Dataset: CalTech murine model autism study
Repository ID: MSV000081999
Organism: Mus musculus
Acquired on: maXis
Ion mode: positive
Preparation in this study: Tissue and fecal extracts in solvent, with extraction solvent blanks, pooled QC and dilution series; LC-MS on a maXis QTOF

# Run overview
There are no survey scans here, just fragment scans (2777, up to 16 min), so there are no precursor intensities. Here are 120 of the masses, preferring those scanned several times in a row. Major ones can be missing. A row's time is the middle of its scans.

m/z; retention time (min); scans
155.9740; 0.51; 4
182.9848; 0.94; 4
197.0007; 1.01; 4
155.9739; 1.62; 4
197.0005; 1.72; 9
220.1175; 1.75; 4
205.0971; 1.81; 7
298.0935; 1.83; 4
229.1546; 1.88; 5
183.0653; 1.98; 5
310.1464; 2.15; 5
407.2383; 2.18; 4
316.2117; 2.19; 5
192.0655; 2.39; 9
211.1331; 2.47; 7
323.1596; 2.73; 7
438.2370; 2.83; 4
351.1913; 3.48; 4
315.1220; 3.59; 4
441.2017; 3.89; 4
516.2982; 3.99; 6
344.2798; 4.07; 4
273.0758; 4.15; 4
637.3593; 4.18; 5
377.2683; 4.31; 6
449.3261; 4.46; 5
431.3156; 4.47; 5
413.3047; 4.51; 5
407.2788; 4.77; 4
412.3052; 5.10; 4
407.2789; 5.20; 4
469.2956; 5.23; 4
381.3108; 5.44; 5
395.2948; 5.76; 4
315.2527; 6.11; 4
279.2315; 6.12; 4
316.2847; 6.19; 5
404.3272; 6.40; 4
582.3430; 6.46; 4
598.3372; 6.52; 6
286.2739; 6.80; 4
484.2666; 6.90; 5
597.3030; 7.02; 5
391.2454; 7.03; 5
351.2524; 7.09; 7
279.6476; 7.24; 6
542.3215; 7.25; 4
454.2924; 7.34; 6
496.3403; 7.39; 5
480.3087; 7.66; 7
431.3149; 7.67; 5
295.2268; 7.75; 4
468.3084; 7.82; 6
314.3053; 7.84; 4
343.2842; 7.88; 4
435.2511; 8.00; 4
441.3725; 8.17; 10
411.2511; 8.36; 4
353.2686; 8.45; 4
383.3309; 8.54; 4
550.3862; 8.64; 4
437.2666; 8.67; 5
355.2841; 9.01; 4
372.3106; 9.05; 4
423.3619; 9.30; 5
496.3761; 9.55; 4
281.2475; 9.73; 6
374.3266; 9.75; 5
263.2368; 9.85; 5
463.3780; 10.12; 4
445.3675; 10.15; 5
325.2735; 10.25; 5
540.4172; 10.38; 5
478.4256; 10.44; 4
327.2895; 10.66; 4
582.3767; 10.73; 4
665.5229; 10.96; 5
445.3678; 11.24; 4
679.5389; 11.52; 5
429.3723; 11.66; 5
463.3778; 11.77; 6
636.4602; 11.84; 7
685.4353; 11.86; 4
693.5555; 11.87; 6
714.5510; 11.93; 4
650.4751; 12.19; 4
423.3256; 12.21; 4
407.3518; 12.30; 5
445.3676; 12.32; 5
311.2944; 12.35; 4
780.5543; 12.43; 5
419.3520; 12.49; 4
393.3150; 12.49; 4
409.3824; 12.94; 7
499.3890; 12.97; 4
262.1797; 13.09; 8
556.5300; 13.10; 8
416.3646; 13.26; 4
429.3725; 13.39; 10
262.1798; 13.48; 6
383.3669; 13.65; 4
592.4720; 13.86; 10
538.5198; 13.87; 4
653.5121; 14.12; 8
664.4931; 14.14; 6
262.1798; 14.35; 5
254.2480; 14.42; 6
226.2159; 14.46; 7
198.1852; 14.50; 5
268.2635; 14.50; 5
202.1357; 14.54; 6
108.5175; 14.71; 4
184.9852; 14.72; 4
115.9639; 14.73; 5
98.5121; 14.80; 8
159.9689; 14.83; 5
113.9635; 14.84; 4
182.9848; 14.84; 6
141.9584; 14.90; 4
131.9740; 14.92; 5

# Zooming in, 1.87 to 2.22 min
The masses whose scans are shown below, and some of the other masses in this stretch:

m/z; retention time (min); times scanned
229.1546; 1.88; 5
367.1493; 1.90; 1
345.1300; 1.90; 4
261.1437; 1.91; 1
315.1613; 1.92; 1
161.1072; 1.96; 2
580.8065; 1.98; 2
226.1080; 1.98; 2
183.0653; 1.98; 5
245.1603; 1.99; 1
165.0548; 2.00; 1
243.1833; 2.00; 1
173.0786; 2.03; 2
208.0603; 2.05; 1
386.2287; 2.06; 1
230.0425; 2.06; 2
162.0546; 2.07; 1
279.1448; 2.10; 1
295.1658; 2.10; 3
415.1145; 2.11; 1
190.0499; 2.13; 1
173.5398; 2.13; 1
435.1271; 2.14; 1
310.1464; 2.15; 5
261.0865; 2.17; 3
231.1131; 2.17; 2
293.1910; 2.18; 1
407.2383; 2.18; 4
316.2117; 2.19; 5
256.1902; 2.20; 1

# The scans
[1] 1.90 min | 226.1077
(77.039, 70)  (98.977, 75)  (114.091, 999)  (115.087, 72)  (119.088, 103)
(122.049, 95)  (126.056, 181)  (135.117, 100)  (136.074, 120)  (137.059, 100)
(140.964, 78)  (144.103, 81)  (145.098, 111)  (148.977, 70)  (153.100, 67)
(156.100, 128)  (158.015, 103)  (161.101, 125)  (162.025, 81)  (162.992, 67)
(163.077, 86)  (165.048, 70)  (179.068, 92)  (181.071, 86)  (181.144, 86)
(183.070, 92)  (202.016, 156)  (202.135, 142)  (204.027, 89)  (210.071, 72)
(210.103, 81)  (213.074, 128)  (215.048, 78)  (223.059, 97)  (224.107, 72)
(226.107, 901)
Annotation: Tentative composition C11H16NO4+. A better scan would help confirm this. (p = 0.62).
Fragment ions: 77.039 C6H5+; 114.091 C6H12NO+; 135.117 C10H15+; 137.059 C8H9O2+; 226.107 C11H16NO4+ (precursor)

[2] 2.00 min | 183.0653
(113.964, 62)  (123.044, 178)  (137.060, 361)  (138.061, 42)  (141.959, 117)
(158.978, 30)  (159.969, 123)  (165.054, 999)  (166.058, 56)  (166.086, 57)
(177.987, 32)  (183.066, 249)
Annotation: Tentative composition C9H11O4+. A better scan would help confirm this. (p = 0.90).
Fragment ions: 123.044 C7H7O2+; 137.060 C8H9O2+; 165.054 C9H9O3+; 183.066 C9H11O4+ (precursor)
Ranked candidates for C9H10O4 [M+H]+: 3,5-Dihydroxyphenylpropionoic acid, O=C(O)CCc1cc(O)cc(O)c1 (0.32); Dihydrocaffeic acid, O=C(O)CCc1ccc(O)c(O)c1 (0.10); not listed (0.58)

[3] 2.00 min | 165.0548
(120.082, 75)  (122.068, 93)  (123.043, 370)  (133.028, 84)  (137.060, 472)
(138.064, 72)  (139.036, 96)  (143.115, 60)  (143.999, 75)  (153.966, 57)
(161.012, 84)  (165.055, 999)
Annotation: Losses from the precursor: CO to 137.060, CH4O to 133.028, C2H2O to 123.043. By mass alone: 137.060 C8H9O2+.

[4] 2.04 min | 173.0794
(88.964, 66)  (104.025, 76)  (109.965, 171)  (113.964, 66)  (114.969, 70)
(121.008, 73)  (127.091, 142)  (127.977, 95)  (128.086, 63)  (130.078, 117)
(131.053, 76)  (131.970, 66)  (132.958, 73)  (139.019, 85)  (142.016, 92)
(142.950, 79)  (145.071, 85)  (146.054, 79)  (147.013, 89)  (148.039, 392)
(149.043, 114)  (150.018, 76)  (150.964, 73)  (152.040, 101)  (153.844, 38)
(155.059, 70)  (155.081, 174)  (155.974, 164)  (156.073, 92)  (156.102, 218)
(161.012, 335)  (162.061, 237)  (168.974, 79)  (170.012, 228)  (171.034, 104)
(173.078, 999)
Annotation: No confident match or formula.

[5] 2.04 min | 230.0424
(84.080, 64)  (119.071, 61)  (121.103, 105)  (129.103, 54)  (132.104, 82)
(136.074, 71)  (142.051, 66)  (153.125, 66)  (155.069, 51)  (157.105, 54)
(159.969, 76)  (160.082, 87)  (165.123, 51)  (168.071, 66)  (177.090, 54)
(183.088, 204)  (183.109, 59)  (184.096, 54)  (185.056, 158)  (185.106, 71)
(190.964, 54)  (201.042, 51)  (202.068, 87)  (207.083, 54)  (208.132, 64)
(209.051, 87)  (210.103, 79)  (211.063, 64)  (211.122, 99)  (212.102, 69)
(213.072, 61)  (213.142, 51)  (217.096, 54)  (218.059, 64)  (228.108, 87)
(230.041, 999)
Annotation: Tentative composition C10H9NNaO4+. Another ion of the same compound would help confirm this.

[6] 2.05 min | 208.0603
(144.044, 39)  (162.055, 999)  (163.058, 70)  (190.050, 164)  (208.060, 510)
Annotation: The ion is C10H10NO4+. (p = 1.00).
Fragment ions: 162.055 C9H8NO2+; 190.050 C10H8NO3+; 208.060 C10H10NO4+ (precursor)

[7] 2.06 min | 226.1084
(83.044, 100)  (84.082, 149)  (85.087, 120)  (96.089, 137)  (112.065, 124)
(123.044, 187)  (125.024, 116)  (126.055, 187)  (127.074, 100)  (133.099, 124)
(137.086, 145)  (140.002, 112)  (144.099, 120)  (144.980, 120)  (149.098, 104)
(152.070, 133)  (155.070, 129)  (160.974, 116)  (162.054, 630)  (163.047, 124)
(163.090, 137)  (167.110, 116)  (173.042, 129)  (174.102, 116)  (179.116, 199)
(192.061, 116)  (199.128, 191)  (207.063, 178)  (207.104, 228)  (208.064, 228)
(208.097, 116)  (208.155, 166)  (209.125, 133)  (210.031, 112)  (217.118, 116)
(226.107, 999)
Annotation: Losses from the precursor: H2O to 208.097. By mass alone: 155.070 C8H11O3+, 126.055 C6H8NO2+, 123.044 C7H7O2+.

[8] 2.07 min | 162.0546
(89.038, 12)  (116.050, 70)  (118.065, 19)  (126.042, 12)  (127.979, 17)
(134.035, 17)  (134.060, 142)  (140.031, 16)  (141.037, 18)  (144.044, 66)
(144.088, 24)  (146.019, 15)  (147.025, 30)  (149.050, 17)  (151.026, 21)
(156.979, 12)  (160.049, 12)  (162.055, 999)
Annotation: The ion is C9H8NO2+. May be an in-source fragment. (p = 0.99).
Fragment ions: 89.038 C7H5+; 116.050 C8H6N+; 118.065 C8H8N+; 134.035 C8H6O2+•; 134.060 C8H8NO+; 144.044 C9H6NO+; 162.055 C9H8NO2+ (precursor)

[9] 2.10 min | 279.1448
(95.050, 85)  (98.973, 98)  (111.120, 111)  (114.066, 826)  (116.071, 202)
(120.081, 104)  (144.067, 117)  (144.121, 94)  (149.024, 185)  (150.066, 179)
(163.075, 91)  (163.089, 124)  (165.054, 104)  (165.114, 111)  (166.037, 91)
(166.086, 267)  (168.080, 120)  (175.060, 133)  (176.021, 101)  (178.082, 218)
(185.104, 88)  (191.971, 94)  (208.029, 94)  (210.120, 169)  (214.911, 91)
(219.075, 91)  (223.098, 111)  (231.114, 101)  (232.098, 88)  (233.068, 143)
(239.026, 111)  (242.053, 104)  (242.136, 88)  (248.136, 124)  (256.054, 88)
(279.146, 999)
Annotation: By mass alone: 150.066 C7H8N3O+, 120.081 C8H10N+, 116.071 C5H10NO2+, 114.066 C4H8N3O+. Candidate ion formulas, none certain: C13H19N4O3+ 0.11.

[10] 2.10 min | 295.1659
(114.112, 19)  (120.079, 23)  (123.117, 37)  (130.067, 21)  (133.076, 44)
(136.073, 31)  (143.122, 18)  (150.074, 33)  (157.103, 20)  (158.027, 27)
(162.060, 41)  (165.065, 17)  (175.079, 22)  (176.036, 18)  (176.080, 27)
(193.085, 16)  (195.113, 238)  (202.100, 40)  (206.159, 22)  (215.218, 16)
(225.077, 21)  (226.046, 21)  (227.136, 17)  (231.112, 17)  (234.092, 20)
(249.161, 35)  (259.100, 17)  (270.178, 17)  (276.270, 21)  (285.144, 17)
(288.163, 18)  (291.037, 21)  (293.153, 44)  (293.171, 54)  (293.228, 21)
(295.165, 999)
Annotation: Losses from the precursor: CH2O2 to 249.161. By mass alone: 133.076 C8H9N2+, 123.117 C9H15+. Candidate ion formulas, none certain: C15H23N2O4+ 0.13.

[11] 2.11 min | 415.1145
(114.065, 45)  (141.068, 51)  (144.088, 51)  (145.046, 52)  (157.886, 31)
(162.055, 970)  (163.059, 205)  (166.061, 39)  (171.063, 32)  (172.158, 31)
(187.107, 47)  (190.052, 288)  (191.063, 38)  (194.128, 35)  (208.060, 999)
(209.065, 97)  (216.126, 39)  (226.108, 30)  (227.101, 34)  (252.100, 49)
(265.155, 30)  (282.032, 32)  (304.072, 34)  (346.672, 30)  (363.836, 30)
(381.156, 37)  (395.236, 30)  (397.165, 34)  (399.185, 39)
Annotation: The ion is C20H19N2O8+. (p = 0.98).
Fragment ions: 162.055 C9H8NO2+; 208.060 C10H10NO4+

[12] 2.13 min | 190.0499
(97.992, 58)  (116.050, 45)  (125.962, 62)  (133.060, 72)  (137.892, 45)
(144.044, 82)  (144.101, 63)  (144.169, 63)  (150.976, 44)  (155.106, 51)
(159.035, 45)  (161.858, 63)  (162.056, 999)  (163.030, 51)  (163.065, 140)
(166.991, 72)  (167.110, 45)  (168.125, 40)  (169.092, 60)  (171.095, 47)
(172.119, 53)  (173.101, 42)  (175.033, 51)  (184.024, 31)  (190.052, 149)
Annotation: C10H8NO3+; most likely C10H7NO3 as [M+H]+. No structure assigned. (p = 0.95).
Fragment ions: 116.050 C8H6N+; 144.044 C9H6NO+; 162.056 C9H8NO2+
Ranked candidates for C10H7NO3 [M+H]+: Kynurenic acid, O=C(O)c1cc(=O)c2ccccc2[nH]1 (0.26); 8-hydroxy-2-quinolinecarboxylic acid, O=C(O)c1ccc2cccc(O)c2n1 (0.15); 8-hydroxy-2-methylquinoline-5,6-dione, Cc1ccc2c(n1)C(O)=CC(=O)C2=O (0.06); not listed (0.53)

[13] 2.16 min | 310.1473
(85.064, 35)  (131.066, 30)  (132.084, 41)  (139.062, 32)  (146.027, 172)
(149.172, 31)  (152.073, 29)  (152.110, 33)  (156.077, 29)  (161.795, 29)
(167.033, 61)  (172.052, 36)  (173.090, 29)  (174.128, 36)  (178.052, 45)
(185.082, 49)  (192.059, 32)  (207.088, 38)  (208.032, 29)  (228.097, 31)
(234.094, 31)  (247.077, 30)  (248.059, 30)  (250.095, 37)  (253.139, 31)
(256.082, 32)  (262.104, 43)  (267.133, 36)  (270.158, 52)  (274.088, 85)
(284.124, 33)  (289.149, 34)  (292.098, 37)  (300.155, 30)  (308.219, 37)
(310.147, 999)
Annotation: By mass alone: 174.128 C12H16N+, 156.077 C6H10N3O2+.

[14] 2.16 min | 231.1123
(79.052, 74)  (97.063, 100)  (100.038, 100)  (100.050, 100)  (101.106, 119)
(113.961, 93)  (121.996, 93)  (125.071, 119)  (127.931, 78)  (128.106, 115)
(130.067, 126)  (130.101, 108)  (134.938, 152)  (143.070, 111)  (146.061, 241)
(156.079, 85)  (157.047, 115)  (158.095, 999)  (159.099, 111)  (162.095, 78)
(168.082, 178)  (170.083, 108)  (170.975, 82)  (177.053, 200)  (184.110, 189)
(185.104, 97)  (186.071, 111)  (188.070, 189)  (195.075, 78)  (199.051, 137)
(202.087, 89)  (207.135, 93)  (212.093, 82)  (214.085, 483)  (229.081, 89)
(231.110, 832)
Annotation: Losses from the precursor: NH3 to 214.085. By mass alone: 125.071 C6H9N2O+.

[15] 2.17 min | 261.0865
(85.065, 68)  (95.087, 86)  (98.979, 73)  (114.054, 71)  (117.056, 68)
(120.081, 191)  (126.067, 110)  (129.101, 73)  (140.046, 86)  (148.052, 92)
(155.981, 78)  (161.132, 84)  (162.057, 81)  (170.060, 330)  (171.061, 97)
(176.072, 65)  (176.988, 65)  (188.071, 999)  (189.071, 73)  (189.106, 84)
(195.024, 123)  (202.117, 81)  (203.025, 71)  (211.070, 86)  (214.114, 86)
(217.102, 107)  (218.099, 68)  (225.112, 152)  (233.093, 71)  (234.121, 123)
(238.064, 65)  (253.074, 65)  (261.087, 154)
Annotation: C13H13N2O4+; most likely C13H12N2O4 as [M+H]+. No structure assigned. (p = 0.79).
Fragment ions: 85.065 C5H9O+; 114.054 C5H8NO2+; 120.081 C8H10N+; 170.060 C11H8NO+; 188.071 C11H10NO2+; 211.070 C9H11N2O4+; 261.087 C13H13N2O4+ (precursor)
Ranked candidates for C13H12N2O4 [M+H]+: O=C(O)C1Cc2c([nH]c3ccccc23)C(C(=O)O)N1 (0.31); not listed (0.69)

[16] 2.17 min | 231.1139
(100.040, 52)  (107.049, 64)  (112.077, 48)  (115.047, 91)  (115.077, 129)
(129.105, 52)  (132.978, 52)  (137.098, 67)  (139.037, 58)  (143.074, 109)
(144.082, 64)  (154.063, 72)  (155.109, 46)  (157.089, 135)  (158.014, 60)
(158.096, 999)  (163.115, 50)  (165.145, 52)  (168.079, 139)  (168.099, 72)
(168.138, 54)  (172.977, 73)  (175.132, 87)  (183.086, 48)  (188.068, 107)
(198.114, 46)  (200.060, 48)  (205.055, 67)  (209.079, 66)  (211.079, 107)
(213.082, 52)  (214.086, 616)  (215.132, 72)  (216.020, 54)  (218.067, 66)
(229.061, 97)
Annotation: Losses from the precursor: NH3 to 214.086. By mass alone: 168.138 C10H18NO+, 158.096 C11H12N+, 107.049 C7H7O+.

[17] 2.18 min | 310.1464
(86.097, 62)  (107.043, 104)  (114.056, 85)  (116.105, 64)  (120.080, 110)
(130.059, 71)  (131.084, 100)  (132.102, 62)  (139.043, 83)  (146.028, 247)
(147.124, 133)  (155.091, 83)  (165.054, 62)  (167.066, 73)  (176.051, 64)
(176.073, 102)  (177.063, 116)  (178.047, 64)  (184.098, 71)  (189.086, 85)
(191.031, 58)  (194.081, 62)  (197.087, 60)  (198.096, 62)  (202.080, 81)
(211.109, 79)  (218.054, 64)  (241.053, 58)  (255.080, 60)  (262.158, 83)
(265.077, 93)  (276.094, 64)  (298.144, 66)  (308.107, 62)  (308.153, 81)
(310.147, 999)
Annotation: By mass alone: 147.124 C5H15N4O+, 132.102 C6H14NO2+, 86.097 C5H12N+.

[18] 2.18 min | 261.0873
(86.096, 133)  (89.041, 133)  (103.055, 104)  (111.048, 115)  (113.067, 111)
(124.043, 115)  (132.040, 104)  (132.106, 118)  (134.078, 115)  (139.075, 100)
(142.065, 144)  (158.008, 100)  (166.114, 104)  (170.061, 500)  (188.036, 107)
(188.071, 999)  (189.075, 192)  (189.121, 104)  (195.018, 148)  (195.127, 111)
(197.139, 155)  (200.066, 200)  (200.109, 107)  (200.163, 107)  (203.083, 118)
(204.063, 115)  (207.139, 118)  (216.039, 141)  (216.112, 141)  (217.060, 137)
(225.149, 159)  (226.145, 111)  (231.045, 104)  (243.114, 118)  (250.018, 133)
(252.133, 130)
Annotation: Tentative composition C13H13N2O4+. A better scan would help confirm this. Some main peaks are unassigned, so the spectrum may be mixed.

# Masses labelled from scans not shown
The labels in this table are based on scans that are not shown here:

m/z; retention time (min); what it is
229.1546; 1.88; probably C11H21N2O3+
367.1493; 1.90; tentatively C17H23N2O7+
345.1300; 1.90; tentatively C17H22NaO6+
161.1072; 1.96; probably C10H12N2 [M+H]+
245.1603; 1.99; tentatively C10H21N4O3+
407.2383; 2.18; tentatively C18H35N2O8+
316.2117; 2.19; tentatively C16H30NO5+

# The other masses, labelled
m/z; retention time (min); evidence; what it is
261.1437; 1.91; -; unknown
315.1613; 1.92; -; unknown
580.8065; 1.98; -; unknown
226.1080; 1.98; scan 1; tentatively C11H16NO4+
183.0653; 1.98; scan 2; tentatively C9H11O4+
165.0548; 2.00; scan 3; unknown
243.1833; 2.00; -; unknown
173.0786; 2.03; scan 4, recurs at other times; unknown (perhaps background, or a peak's tail)
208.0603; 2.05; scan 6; C10H10NO4+
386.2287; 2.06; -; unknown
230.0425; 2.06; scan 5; tentatively C10H9NNaO4+
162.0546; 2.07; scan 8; C9H8NO2+
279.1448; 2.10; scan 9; unknown
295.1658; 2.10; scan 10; unknown
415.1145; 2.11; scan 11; C20H19N2O8+
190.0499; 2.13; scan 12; probably C10H7NO3 [M+H]+
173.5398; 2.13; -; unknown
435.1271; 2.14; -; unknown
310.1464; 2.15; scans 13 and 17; unknown
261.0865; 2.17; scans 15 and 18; probably C13H12N2O4 [M+H]+
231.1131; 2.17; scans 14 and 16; unknown
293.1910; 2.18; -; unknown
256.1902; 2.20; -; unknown